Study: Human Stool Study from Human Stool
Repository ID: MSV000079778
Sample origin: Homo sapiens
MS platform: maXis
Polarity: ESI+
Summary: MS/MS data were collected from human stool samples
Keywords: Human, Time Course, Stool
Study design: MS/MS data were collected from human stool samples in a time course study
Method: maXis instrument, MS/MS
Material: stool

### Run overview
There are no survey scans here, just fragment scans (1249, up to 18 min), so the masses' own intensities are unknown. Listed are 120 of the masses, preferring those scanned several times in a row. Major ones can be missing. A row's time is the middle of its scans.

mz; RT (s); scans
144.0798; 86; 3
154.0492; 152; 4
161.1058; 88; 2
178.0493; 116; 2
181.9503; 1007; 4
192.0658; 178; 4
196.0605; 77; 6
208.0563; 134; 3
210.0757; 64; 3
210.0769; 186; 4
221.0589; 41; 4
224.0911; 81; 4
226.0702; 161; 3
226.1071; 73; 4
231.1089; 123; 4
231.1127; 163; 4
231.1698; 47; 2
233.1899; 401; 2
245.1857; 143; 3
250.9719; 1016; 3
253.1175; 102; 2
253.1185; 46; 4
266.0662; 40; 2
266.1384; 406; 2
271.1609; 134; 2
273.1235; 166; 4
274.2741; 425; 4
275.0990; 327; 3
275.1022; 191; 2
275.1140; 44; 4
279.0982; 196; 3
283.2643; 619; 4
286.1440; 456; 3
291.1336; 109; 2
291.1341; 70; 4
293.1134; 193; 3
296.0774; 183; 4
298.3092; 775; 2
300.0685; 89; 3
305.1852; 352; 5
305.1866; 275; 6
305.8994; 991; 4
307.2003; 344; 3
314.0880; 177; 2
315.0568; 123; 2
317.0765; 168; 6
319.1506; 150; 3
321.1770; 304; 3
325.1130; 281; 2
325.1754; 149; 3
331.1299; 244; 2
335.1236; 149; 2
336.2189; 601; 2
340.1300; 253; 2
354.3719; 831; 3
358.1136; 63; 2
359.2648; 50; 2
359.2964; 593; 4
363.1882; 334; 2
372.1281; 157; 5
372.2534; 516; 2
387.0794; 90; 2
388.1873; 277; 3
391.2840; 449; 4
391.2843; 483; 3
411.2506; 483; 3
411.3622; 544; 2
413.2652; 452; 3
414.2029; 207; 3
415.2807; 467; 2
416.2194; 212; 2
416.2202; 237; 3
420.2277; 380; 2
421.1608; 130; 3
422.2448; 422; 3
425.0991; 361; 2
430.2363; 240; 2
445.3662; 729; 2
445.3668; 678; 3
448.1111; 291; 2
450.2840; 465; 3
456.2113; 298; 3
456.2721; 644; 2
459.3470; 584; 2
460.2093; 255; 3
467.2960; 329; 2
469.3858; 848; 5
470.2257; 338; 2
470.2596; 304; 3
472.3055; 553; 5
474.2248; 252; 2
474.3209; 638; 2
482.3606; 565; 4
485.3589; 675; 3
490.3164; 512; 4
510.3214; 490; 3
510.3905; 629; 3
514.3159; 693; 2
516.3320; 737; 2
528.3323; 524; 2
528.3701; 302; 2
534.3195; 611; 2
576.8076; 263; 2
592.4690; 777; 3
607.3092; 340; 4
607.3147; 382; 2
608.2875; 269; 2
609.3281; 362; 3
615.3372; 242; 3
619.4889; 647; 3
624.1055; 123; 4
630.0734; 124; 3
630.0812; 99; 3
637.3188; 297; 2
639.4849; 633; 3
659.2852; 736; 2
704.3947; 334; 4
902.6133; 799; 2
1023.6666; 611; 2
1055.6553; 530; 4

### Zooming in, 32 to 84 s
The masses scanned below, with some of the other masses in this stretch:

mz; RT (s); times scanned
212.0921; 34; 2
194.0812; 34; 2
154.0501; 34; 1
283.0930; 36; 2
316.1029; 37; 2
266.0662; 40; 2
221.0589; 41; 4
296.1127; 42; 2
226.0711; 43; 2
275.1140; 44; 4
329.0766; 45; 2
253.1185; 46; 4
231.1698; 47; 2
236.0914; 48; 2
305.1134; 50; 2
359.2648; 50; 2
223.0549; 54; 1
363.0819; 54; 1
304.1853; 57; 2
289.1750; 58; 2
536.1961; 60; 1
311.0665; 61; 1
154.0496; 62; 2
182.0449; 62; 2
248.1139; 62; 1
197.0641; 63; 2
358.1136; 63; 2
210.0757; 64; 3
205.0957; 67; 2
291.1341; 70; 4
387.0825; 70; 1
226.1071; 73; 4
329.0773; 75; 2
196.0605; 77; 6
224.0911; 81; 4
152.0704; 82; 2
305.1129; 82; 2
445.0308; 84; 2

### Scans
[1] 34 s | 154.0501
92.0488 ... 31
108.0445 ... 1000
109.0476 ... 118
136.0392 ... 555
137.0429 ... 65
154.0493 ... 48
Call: Composition C7H8NO3+; not identified further. (p = 1.00).
Peak formulas, by exact mass:
108.0445: C6H6NO+ (loss of CH2O2)
136.0392: C7H6NO2+ (loss of H2O)
154.0493: C7H8NO3+ (precursor)

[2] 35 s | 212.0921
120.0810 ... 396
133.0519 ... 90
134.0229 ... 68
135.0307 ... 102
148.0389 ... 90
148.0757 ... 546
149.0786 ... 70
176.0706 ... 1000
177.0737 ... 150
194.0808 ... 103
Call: C10H14NO4+; most likely C10H13NO4 as [M+H]+. No structure assigned. (p = 1.00). Class: Benzene and substituted derivatives.
Peak formulas, by exact mass:
120.0810: C8H10N+ (loss of C2H4O4)
134.0229: C7H4NO2+
148.0389: C8H6NO2+
148.0757: C9H10NO+ (loss of CH2O2 + H2O)
176.0706: C10H10NO2+ (loss of 2 H2O)
194.0808: C10H12NO3+ (loss of H2O)
Chance of each structure for C10H13NO4 [M+H]+:
17% CC(O)CNc1cc(C(=O)O)ccc1O
10% CC(O)CNc1c(O)cccc1C(=O)O
7% CC(O)CNc1ccc(O)c(C(=O)O)c1 (in silico)
66% other

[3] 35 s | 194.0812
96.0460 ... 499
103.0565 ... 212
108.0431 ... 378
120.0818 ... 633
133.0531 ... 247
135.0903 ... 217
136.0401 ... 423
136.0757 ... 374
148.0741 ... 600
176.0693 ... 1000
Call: Comes out with scan 2, and the two masses fit one molecule, C10H13NO4, as [M+H]+ there and [M+H-H2O]+ here. So this ion is probably C10H12NO3+.
Peak formulas, by exact mass:
96.0460: C5H6NO+ (loss of C5H6O2)
108.0431: C6H6NO+ (loss of C4H6O2)
120.0818: C8H10N+ (loss of C2H2O3)
136.0401: C7H6NO2+ (loss of C3H6O)
136.0757: C8H10NO+ (loss of C2H2O2)
148.0741: C9H10NO+ (loss of CH2O2)
176.0693: C10H10NO2+ (loss of H2O)

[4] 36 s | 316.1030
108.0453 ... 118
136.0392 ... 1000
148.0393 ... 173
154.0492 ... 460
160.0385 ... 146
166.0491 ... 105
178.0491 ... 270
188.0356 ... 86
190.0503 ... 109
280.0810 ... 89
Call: C13H18NO8+; most likely C13H17NO8 as [M+H]+. No structure assigned. (p = 0.98).
Peak formulas, by exact mass:
108.0453: C6H6NO+
136.0392: C7H6NO2+
148.0393: C8H6NO2+
154.0492: C7H8NO3+
160.0385: C9H6NO2+
166.0491: C8H8NO3+
178.0491: C9H8NO3+
188.0356: C10H6NO3+
190.0503: C10H8NO3+
280.0810: C13H14NO6+ (loss of 2 H2O)
Chance of each structure for C13H17NO8 [M+H]+:
18% O=C(O)c1cc(NC2OC(CO)C(O)C(O)C2O)ccc1O
4% O=C(O)c1cccc(O)c1NC1OC(CO)C(O)C(O)C1O (in silico)
78% other

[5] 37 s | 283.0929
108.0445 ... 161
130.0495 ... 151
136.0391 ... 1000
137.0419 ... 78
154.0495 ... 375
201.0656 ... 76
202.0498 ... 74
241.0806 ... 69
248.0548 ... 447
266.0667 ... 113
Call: Tentatively NC(CCC(=O)Nc1ccc(O)c(C(=O)O)c1)C(=O)O (C12H14N2O6, [M+H]+). (p = 0.53). Class: Carboxylic acids and derivatives.
Peak formulas, by exact mass:
108.0445: C6H6NO+
130.0495: C5H8NO3+
136.0391: C7H6NO2+
154.0495: C7H8NO3+
201.0656: C11H9N2O2+
202.0498: C11H8NO3+
241.0806: C10H13N2O5+ (loss of C2H2O)
248.0548: C12H10NO5+ (loss of H2O + NH3)
266.0667: C12H12NO6+ (loss of NH3)
Chance of each structure for C12H14N2O6 [M+H]+:
53% NC(CCC(=O)Nc1ccc(O)c(C(=O)O)c1)C(=O)O
4% Nc1ccc(O)c(C(=O)O)c1C(=O)CCC(N)C(=O)O
43% other

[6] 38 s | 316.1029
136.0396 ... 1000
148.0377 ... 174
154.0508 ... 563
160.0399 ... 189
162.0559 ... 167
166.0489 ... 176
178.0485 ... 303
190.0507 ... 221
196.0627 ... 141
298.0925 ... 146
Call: C13H18NO8+; most likely C13H17NO8 as [M+H]+. No structure assigned. (p = 0.96).
Peak formulas, by exact mass:
136.0396: C7H6NO2+
148.0377: C8H6NO2+
154.0508: C7H8NO3+
160.0399: C9H6NO2+
162.0559: C9H8NO2+
166.0489: C8H8NO3+
178.0485: C9H8NO3+
190.0507: C10H8NO3+
298.0925: C13H16NO7+ (loss of H2O)
Chance of each structure for C13H17NO8 [M+H]+:
18% O=C(O)c1cc(NC2OC(CO)C(O)C(O)C2O)ccc1O
4% O=C(O)c1cccc(O)c1NC1OC(CO)C(O)C(O)C1O (in silico)
78% other

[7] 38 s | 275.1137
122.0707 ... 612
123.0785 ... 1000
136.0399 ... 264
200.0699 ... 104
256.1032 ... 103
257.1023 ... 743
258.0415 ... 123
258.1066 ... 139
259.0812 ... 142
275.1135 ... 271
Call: Ion formula probably C13H15N4O3+. (p = 0.59).
Peak formulas, by exact mass:
122.0707: C6H8N3+
136.0399: C7H6NO2+
200.0699: C12H10NO2+ (loss of CH5N3O)
257.1023: C13H13N4O2+ (loss of H2O)
259.0812: C12H11N4O3+ (loss of CH4)
275.1135: C13H15N4O3+ (precursor)

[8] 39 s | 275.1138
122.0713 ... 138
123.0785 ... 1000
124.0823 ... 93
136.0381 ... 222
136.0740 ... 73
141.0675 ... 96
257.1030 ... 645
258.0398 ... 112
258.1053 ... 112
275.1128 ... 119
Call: C13H15N4O3+; most likely C13H14N4O3 as [M+H]+. No structure assigned. (p = 0.94). Class: Benzene and substituted derivatives.
Peak formulas, by exact mass:
122.0713: C6H8N3+
136.0381: C7H6NO2+
257.1030: C13H13N4O2+ (loss of H2O)
275.1128: C13H15N4O3+ (precursor)

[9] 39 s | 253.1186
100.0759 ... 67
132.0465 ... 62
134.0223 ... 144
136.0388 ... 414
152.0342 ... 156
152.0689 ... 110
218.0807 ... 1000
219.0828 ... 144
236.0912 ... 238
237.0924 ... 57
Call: C12H17N2O4+; most likely C12H16N2O4 as [M+H]+. No structure assigned. (p = 0.96). Class: Benzene and substituted derivatives.
Peak formulas, by exact mass:
100.0759: C5H10NO+
134.0223: C7H4NO2+
136.0388: C7H6NO2+
152.0342: C7H6NO3+
152.0689: C8H10NO2+
218.0807: C12H12NO3+ (loss of H2O + NH3)
236.0912: C12H14NO4+ (loss of NH3)
Chance of each structure for C12H16N2O4 [M+H]+:
50% 5-(5-aminopentanoylamino)-2-hydroxybenzoic acid, NCCCCC(=O)Nc1ccc(O)c(C(=O)O)c1
4% 5-(4-aminopentanoylamino)-2-hydroxybenzoic acid, CC(N)CCC(=O)Nc1ccc(O)c(C(=O)O)c1
46% other

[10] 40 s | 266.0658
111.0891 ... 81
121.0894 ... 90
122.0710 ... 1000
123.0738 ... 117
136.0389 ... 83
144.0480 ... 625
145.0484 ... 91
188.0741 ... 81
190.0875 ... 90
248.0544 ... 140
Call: Appears at about the same time as scan 5, and together they fit one molecule, C12H14N2O6, as [M+H]+ there and [M+H-NH3]+ here. The ion is then C12H12NO6+.
Peak formulas, by exact mass:
136.0389: C7H6NO2+
248.0544: C12H10NO5+ (loss of H2O)

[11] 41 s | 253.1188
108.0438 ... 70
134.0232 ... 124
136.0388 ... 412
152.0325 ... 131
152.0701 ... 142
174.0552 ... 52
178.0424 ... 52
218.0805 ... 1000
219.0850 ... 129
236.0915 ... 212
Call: C12H17N2O4+; most likely C12H16N2O4 as [M+H]+. No structure assigned. (p = 0.96). Class: Benzene and substituted derivatives.
Peak formulas, by exact mass:
108.0438: C6H6NO+
134.0232: C7H4NO2+
136.0388: C7H6NO2+
152.0325: C7H6NO3+
152.0701: C8H10NO2+
174.0552: C10H8NO2+
218.0805: C12H12NO3+ (loss of H2O + NH3)
236.0915: C12H14NO4+ (loss of NH3)
Chance of each structure for C12H16N2O4 [M+H]+:
50% 5-(5-aminopentanoylamino)-2-hydroxybenzoic acid, NCCCCC(=O)Nc1ccc(O)c(C(=O)O)c1
4% 5-(4-aminopentanoylamino)-2-hydroxybenzoic acid, CC(N)CCC(=O)Nc1ccc(O)c(C(=O)O)c1
46% other

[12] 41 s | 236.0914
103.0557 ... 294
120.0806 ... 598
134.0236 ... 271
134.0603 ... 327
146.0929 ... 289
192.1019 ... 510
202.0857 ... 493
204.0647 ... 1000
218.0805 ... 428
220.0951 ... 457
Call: Appears at about the same time as scan 9, and the two masses fit one molecule, C12H16N2O4, as [M+H]+ there and [M+H-NH3]+ here. So this ion is probably C12H14NO4+.
Peak formulas, by exact mass:
103.0557: C8H7+
120.0806: C8H10N+
134.0236: C7H4NO2+
134.0603: C8H8NO+
192.1019: C11H14NO2+ (loss of CO2)
204.0647: C11H10NO3+ (loss of CH4O)
218.0805: C12H12NO3+ (loss of H2O)

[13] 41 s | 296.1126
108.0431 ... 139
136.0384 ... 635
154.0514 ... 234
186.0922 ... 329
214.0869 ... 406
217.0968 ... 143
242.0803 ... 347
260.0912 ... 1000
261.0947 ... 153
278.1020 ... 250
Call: C14H18NO6+; most likely C14H17NO6 as [M+H]+. No structure assigned. (p = 0.70).
Peak formulas, by exact mass:
108.0431: C6H6NO+
136.0384: C7H6NO2+
186.0922: C12H12NO+
214.0869: C13H12NO2+
242.0803: C14H12NO3+ (loss of 3 H2O)
260.0912: C14H14NO4+ (loss of 2 H2O)
278.1020: C14H16NO5+ (loss of H2O)

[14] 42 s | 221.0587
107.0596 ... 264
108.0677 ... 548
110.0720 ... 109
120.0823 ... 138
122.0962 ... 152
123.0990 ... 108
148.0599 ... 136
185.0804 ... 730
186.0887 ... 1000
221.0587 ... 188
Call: Ion formula probably C10H10ClN4+. (p = 0.68).
Peak formulas, by exact mass:
107.0596: C6H7N2+
120.0823: C8H10N+
185.0804: C10H9N4+ (loss of HCl)
221.0587: C10H10ClN4+ (precursor)

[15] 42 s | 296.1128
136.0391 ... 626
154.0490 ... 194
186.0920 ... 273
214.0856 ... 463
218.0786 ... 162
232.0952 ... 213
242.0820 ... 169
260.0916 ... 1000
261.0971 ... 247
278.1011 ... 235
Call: C14H18NO6+; most likely C14H17NO6 as [M+H]+. No structure assigned. (p = 0.91).
Peak formulas, by exact mass:
136.0391: C7H6NO2+
154.0490: C7H8NO3+
186.0920: C12H12NO+
214.0856: C13H12NO2+
218.0786: C12H12NO3+ (loss of C2H6O3)
232.0952: C13H14NO3+ (loss of CH2O2 + H2O)
242.0820: C14H12NO3+ (loss of 3 H2O)
260.0916: C14H14NO4+ (loss of 2 H2O)
278.1011: C14H16NO5+ (loss of H2O)
Chance of each structure for C14H17NO6 [M+H]+:
24% O=C(O)CCCCCC(=O)Nc1ccc(O)c(C(=O)O)c1 (in silico)
76% other

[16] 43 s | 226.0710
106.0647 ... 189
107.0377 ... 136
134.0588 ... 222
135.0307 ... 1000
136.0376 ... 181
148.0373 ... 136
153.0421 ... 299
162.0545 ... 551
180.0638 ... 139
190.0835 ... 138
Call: C10H12NO5+; most likely C10H11NO5 as [M+H]+. No structure assigned. (p = 0.94). Class: Carboxylic acids and derivatives.
Peak formulas, by exact mass:
106.0647: C7H8N+
134.0588: C8H8NO+ (loss of C2H4O4)
136.0376: C7H6NO2+ (loss of C3H6O3)
148.0373: C8H6NO2+ (loss of C2H6O3)
162.0545: C9H8NO2+ (loss of CH2O2 + H2O)
180.0638: C9H10NO3+ (loss of CH2O2)
Chance of each structure for C10H11NO5 [M+H]+:
18% CC(Nc1c(O)cccc1C(=O)O)C(=O)O
8% CC(Nc1cc(C(=O)O)ccc1O)C(=O)O
5% 5-[[(1S)-1-carboxyethyl]amino]-2-hydroxybenzoic acid, CC(Nc1ccc(O)c(C(=O)O)c1)C(=O)O
69% other

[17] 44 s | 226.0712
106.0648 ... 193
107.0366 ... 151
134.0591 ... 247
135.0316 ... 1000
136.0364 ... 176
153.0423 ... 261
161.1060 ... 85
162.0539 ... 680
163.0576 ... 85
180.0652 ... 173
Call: C10H12NO5+; most likely C10H11NO5 as [M+H]+. No structure assigned. (p = 0.96). Class: Carboxylic acids and derivatives.
Peak formulas, by exact mass:
106.0648: C7H8N+
134.0591: C8H8NO+ (loss of C2H4O4)
162.0539: C9H8NO2+ (loss of CH2O2 + H2O)
180.0652: C9H10NO3+ (loss of CH2O2)
Chance of each structure for C10H11NO5 [M+H]+:
18% CC(Nc1c(O)cccc1C(=O)O)C(=O)O
8% CC(Nc1cc(C(=O)O)ccc1O)C(=O)O
5% 5-[[(1S)-1-carboxyethyl]amino]-2-hydroxybenzoic acid, CC(Nc1ccc(O)c(C(=O)O)c1)C(=O)O
69% other

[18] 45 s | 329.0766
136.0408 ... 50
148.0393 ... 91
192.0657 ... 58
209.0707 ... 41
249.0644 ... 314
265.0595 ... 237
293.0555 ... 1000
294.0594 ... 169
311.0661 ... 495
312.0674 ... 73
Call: C16H13N2O6+; most likely C16H12N2O6 as [M+H]+. No structure assigned. (p = 0.95).
Peak formulas, by exact mass:
136.0408: C7H6NO2+
148.0393: C8H6NO2+
192.0657: C10H10NO3+
209.0707: C13H9N2O+
249.0644: C15H9N2O2+ (loss of CH4O4)
265.0595: C15H9N2O3+ (loss of CH2O2 + H2O)
293.0555: C16H9N2O4+ (loss of 2 H2O)
311.0661: C16H11N2O5+ (loss of H2O)
Chance of each structure for C16H12N2O6 [M+H]+:
11% Actinocin, Cc1c2oc3c(C)ccc(C(=O)O)c3nc-2c(C(=O)O)c(N)c1=O
89% other

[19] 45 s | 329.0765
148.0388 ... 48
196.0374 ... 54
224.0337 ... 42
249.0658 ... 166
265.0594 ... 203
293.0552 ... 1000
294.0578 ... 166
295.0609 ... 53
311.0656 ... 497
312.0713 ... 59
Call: C16H13N2O6+; most likely C16H12N2O6 as [M+H]+. No structure assigned. (p = 0.97).
Peak formulas, by exact mass:
148.0388: C8H6NO2+
249.0658: C15H9N2O2+ (loss of CH4O4)
265.0594: C15H9N2O3+ (loss of CH2O2 + H2O)
293.0552: C16H9N2O4+ (loss of 2 H2O)
311.0656: C16H11N2O5+ (loss of H2O)
Chance of each structure for C16H12N2O6 [M+H]+:
11% Actinocin, Cc1c2oc3c(C)ccc(C(=O)O)c3nc-2c(C(=O)O)c(N)c1=O
89% other

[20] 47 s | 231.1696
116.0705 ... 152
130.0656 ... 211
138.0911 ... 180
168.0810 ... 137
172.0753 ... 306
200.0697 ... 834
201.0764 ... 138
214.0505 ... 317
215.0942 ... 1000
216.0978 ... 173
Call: Ion formula probably C11H23N2O3+. A better scan would help confirm this. Much of the strong signal is not assigned to this ion.

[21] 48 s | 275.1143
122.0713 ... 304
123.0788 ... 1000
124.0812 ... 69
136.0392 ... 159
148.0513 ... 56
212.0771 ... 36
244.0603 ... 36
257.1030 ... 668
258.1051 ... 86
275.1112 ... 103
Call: C13H15N4O3+; most likely C13H14N4O3 as [M+H]+. No structure assigned. (p = 0.98). Class: Benzene and substituted derivatives.
Peak formulas, by exact mass:
122.0713: C6H8N3+
136.0392: C7H6NO2+
148.0513: C7H6N3O+
257.1030: C13H13N4O2+ (loss of H2O)
275.1112: C13H15N4O3+ (precursor)

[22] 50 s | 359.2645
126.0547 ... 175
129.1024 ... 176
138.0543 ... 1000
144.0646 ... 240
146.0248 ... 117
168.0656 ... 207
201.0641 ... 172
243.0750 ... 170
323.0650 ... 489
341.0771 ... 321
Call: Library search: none. Formula: undetermined.

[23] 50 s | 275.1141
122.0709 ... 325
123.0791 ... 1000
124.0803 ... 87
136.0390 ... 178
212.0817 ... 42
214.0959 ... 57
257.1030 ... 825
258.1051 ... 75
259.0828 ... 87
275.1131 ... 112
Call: C13H15N4O3+; most likely C13H14N4O3 as [M+H]+. No structure assigned. (p = 0.98). Class: Benzene and substituted derivatives.
Peak formulas, by exact mass:
122.0709: C6H8N3+
123.0791: C8H11O+
136.0390: C7H6NO2+
212.0817: C12H10N3O+ (loss of CH5NO2)
214.0959: C12H12N3O+ (loss of CH3NO2)
257.1030: C13H13N4O2+ (loss of H2O)
259.0828: C12H11N4O3+ (loss of CH4)
275.1131: C13H15N4O3+ (precursor)

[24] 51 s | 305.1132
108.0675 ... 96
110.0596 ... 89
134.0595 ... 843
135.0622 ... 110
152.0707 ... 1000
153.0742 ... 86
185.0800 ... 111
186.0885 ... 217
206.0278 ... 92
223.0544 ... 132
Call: C15H17N2O5+; most likely C15H16N2O5 as [M+H]+. No structure assigned. (p = 0.87). Class: Pyridines and derivatives. A better scan would help confirm this.
Peak formulas, by exact mass:
110.0596: C6H8NO+
134.0595: C8H8NO+
152.0707: C8H10NO2+
185.0800: C9H13O4+

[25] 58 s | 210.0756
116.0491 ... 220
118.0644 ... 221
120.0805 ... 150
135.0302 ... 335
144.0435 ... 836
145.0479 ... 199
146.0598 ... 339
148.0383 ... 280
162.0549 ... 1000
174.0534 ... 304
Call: Ion formula probably C10H12NO4+. (p = 0.78).
Peak formulas, by exact mass:
116.0491: C8H6N+ (loss of C2H6O4)
118.0644: C8H8N+ (loss of C2H4O4)
120.0805: C8H10N+ (loss of C2H2O4)
144.0435: C9H6NO+
146.0598: C9H8NO+ (loss of CH2O2 + H2O)
148.0383: C8H6NO2+ (loss of C2H6O2)
162.0549: C9H8NO2+ (loss of CH4O2)
174.0534: C10H8NO2+ (loss of 2 H2O)

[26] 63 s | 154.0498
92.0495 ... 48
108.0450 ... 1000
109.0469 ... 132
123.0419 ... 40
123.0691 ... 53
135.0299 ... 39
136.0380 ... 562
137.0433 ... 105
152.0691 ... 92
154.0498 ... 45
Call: C7H8NO3+; most likely C7H7NO3 as [M+H]+. No structure assigned. (p = 0.94).
Peak formulas, by exact mass:
92.0495: C6H6N+ (loss of CH2O3)
108.0450: C6H6NO+ (loss of CH2O2)
136.0380: C7H6NO2+ (loss of H2O)
154.0498: C7H8NO3+ (precursor)
Chance of each structure for C7H7NO3 [M+H]+:
28% 5-Aminosalicylic acid, Nc1ccc(O)c(C(=O)O)c1
10% O=C1C=CC(CO)=CC1=NO
9% 2-Amino-5-hydroxybenzoic acid, Nc1ccc(O)cc1C(=O)O
4% 3-Hydroxyanthranilic acid, Nc1c(O)cccc1C(=O)O
4% 3-aminosalicylic acid, Nc1cccc(C(=O)O)c1O
45% other

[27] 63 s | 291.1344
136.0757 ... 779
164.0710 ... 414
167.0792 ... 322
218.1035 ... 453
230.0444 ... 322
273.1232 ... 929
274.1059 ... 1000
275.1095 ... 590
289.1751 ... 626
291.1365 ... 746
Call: C15H19N2O4+; most likely C15H18N2O4 as [M+H]+. No structure assigned. (p = 0.81).
Peak formulas, by exact mass:
136.0757: C8H10NO+
164.0710: C9H10NO2+
167.0792: C8H11N2O2+
273.1232: C15H17N2O3+ (loss of H2O)
274.1059: C15H16NO4+ (loss of NH3)
291.1365: C15H19N2O4+ (precursor)

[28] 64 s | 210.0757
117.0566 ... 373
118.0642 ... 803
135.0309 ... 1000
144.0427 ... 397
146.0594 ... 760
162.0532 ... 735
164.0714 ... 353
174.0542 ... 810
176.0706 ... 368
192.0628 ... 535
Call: Composition C10H12NO4+; not identified further. (p = 0.97).
Peak formulas, by exact mass:
118.0642: C8H8N+ (loss of C2H4O4)
144.0427: C9H6NO+
146.0594: C9H8NO+ (loss of CH2O2 + H2O)
162.0532: C9H8NO2+ (loss of CH4O2)
164.0714: C9H10NO2+ (loss of CH2O2)
174.0542: C10H8NO2+ (loss of 2 H2O)
192.0628: C10H10NO3+ (loss of H2O)

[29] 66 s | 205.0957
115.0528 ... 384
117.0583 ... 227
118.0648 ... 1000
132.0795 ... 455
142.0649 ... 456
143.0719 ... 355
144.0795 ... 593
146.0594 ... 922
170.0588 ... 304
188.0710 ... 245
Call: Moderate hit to Tryptophan, [nH]1cc(CC(N)C(=O)O)c2ccccc12; C11H12N2O2 as [M+H]+. The formula is firmer than the structure. Class: Organoheterocyclic compounds / Indoles and derivatives.
Peak formulas, by exact mass:
115.0528: C9H7+ (loss of C2H6N2O2)
118.0648: C8H8N+ (loss of C3H5NO2)
132.0795: C9H10N+ (loss of C2H3NO2)
142.0649: C10H8N+ (loss of CH5NO2)
144.0795: C10H10N+ (loss of CH3NO2)
146.0594: C9H8NO+ (loss of C2H5NO)
170.0588: C11H8NO+ (loss of H2O + NH3)
188.0710: C11H10NO2+ (loss of NH3)

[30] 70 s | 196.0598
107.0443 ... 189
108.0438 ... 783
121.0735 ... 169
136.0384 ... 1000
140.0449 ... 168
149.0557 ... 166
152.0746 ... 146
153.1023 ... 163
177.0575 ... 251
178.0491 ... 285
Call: C9H10NO4+; most likely C9H9NO4 as [M+H]+. No structure assigned. (p = 0.93).
Peak formulas, by exact mass:
108.0438: C6H6NO+ (loss of C3H4O3)
136.0384: C7H6NO2+ (loss of C2H4O2)
178.0491: C9H8NO3+ (loss of H2O)
Chance of each structure for C9H9NO4 [M+H]+:
35% N-Acetyl Mesalazine, CC(=O)Nc1ccc(O)c(C(=O)O)c1
8% 4-acetamidosalicylic acid, CC(=O)Nc1ccc(C(=O)O)c(O)c1
57% other

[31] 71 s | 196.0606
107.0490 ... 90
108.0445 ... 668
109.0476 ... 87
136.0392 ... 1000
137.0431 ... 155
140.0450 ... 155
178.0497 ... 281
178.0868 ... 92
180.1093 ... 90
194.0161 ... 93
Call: Composition C9H10NO4+; not identified further. (p = 1.00).
Peak formulas, by exact mass:
107.0490: C7H7O+ (loss of C2H3NO3)
108.0445: C6H6NO+ (loss of C3H4O3)
136.0392: C7H6NO2+ (loss of C2H4O2)
178.0497: C9H8NO3+ (loss of H2O)
Chance of each structure for C9H9NO4 [M+H]+:
26% N-Acetyl Mesalazine, CC(=O)Nc1ccc(O)c(C(=O)O)c1
5% 4-acetamidosalicylic acid, CC(=O)Nc1ccc(C(=O)O)c(O)c1
4% 4-hydroxy-2-methoxy-1,4-benzoxazin-3-one, COC1Oc2ccccc2N(O)C1=O
65% other

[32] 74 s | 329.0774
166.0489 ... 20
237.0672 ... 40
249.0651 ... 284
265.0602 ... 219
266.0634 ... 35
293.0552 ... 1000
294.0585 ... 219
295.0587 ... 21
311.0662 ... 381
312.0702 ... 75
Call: C16H13N2O6+; most likely C16H12N2O6 as [M+H]+. No structure assigned. (p = 0.98).
Peak formulas, by exact mass:
249.0651: C15H9N2O2+ (loss of CH4O4)
265.0602: C15H9N2O3+ (loss of CH2O2 + H2O)
293.0552: C16H9N2O4+ (loss of 2 H2O)
311.0662: C16H11N2O5+ (loss of H2O)
Chance of each structure for C16H12N2O6 [M+H]+:
11% Actinocin, Cc1c2oc3c(C)ccc(C(=O)O)c3nc-2c(C(=O)O)c(N)c1=O
89% other

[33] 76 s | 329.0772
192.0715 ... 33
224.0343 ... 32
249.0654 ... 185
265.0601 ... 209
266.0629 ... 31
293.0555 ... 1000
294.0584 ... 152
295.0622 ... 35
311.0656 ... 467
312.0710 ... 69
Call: C16H13N2O6+; most likely C16H12N2O6 as [M+H]+. No structure assigned. (p = 0.98).
Peak formulas, by exact mass:
249.0654: C15H9N2O2+ (loss of CH4O4)
265.0601: C15H9N2O3+ (loss of CH2O2 + H2O)
293.0555: C16H9N2O4+ (loss of 2 H2O)
311.0656: C16H11N2O5+ (loss of H2O)
Chance of each structure for C16H12N2O6 [M+H]+:
11% Actinocin, Cc1c2oc3c(C)ccc(C(=O)O)c3nc-2c(C(=O)O)c(N)c1=O
89% other

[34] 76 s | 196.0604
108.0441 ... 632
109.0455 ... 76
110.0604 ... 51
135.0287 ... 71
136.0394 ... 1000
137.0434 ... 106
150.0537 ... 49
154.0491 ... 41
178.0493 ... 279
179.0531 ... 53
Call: Formula C9H9NO4, ion [M+H]+. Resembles N-Acetyl Mesalazine (CC(=O)Nc1ccc(O)c(C(=O)O)c1) but not peak for peak; possibly an isomer. Belongs to Benzenoids / Benzene and substituted derivatives.
Peak formulas, by exact mass:
108.0441: C6H6NO+ (loss of C3H4O3)
136.0394: C7H6NO2+ (loss of C2H4O2)
150.0537: C8H8NO2+ (loss of CH2O2)
154.0491: C7H8NO3+ (loss of C2H2O)
178.0493: C9H8NO3+ (loss of H2O)

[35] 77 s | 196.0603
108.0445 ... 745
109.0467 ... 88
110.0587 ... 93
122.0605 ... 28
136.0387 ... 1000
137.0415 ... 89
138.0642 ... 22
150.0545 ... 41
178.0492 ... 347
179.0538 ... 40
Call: Formula C9H9NO4, ion [M+H]+. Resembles N-Acetyl Mesalazine (CC(=O)Nc1ccc(O)c(C(=O)O)c1) but not peak for peak; possibly an isomer. (Benzene and substituted derivatives).
Peak formulas, by exact mass:
108.0445: C6H6NO+ (loss of C3H4O3)
110.0587: C6H8NO+ (loss of C3H2O3)
136.0387: C7H6NO2+ (loss of C2H4O2)
150.0545: C8H8NO2+ (loss of CH2O2)
178.0492: C9H8NO3+ (loss of H2O)

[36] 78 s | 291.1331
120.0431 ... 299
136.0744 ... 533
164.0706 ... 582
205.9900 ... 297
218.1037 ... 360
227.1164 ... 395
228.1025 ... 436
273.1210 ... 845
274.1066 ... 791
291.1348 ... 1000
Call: Ion formula probably C15H19N2O4+. (p = 0.83).
Peak formulas, by exact mass:
120.0431: C7H6NO+
136.0744: C8H10NO+
164.0706: C9H10NO2+
227.1164: C14H15N2O+ (loss of CH2O2 + H2O)
228.1025: C14H14NO2+ (loss of CH5NO2)
273.1210: C15H17N2O3+ (loss of H2O)
274.1066: C15H16NO4+ (loss of NH3)
291.1348: C15H19N2O4+ (precursor)

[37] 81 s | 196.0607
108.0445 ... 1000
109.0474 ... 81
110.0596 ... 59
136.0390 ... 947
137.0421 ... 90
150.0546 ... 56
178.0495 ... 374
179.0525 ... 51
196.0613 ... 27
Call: [M+H]+ of C9H9NO4. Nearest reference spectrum N-Acetyl Mesalazine, CC(=O)Nc1ccc(O)c(C(=O)O)c1; the fit is partial, so an isomer is as likely. Class: Benzene and substituted derivatives.
Peak formulas, by exact mass:
108.0445: C6H6NO+ (loss of C3H4O3)
110.0596: C6H8NO+ (loss of C3H2O3)
136.0390: C7H6NO2+ (loss of C2H4O2)
150.0546: C8H8NO2+ (loss of CH2O2)
178.0495: C9H8NO3+ (loss of H2O)
196.0613: C9H10NO4+ (precursor)

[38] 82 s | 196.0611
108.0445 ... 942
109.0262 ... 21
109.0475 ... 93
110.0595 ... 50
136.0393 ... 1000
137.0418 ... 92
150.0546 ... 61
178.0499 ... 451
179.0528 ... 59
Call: Formula C9H9NO4, ion [M+H]+. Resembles N-Acetyl Mesalazine (CC(=O)Nc1ccc(O)c(C(=O)O)c1) but not peak for peak; possibly an isomer. Compound class: Benzenoids > Benzene and substituted derivatives.
Peak formulas, by exact mass:
108.0445: C6H6NO+ (loss of C3H4O3)
110.0595: C6H8NO+ (loss of C3H2O3)
136.0393: C7H6NO2+ (loss of C2H4O2)
150.0546: C8H8NO2+ (loss of CH2O2)
178.0499: C9H8NO3+ (loss of H2O)

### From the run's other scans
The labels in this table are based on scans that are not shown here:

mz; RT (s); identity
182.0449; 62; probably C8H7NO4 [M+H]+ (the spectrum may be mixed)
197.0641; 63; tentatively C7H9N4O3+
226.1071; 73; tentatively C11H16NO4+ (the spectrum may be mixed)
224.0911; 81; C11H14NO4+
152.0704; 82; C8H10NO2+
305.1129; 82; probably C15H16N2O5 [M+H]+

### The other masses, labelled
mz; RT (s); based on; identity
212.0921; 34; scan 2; probably C10H13NO4 [M+H]+
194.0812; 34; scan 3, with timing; probably [M+H-H2O]+ of the molecule that gives 212.0921 (C10H13NO4)
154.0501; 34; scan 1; C7H8NO3+
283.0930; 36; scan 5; tentatively NC(CCC(=O)Nc1ccc(O)c(C(=O)O)c1)C(=O)O, C12H14N2O6 [M+H]+
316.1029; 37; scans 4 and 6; probably C13H17NO8 [M+H]+
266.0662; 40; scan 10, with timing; probably [M+H-NH3]+ of the molecule that gives 283.0930 (tentatively NC(CCC(=O)Nc1ccc(O)c(C(=O)O)c1)C(=O)O)
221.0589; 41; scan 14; tentatively C10H10ClN4+
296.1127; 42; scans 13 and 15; probably C14H17NO6 [M+H]+
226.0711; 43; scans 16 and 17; probably C10H11NO5 [M+H]+
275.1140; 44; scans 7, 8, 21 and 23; probably C13H14N4O3 [M+H]+
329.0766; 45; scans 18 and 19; probably C16H12N2O6 [M+H]+
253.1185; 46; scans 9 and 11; probably C12H16N2O4 [M+H]+
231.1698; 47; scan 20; tentatively C11H23N2O3+ (the spectrum may be mixed)
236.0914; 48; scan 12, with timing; probably [M+H-NH3]+ of the molecule that gives 253.1185 (C12H16N2O4)
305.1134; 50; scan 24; probably C15H16N2O5 [M+H]+
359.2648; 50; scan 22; unknown
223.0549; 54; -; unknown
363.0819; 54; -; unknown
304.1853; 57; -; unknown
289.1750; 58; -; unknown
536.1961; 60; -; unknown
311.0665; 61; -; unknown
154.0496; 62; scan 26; probably C7H7NO3 [M+H]+
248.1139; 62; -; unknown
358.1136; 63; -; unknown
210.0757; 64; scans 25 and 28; tentatively C10H12NO4+
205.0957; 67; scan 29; tentatively Tryptophan or an isomer, C11H12N2O2 [M+H]+
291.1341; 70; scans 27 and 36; probably C15H18N2O4 [M+H]+
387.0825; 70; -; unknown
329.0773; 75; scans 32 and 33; probably C16H12N2O6 [M+H]+
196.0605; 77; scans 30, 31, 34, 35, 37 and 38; tentatively N-Acetyl Mesalazine or an isomer, C9H9NO4 [M+H]+
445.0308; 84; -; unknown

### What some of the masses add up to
- At 34 s, 2 masses probably come from one molecule, C10H13NO4: 212.0921 [M+H]+ and 194.0812 [M+H-H2O]+.
- At 36 s, 2 masses probably come from one molecule, tentatively NC(CCC(=O)Nc1ccc(O)c(C(=O)O)c1)C(=O)O (C12H14N2O6): 283.0930 [M+H]+ and 266.0662 [M+H-NH3]+.
- At 46 s, 2 masses probably come from one molecule, C12H16N2O4: 253.1185 [M+H]+ and 236.0914 [M+H-NH3]+.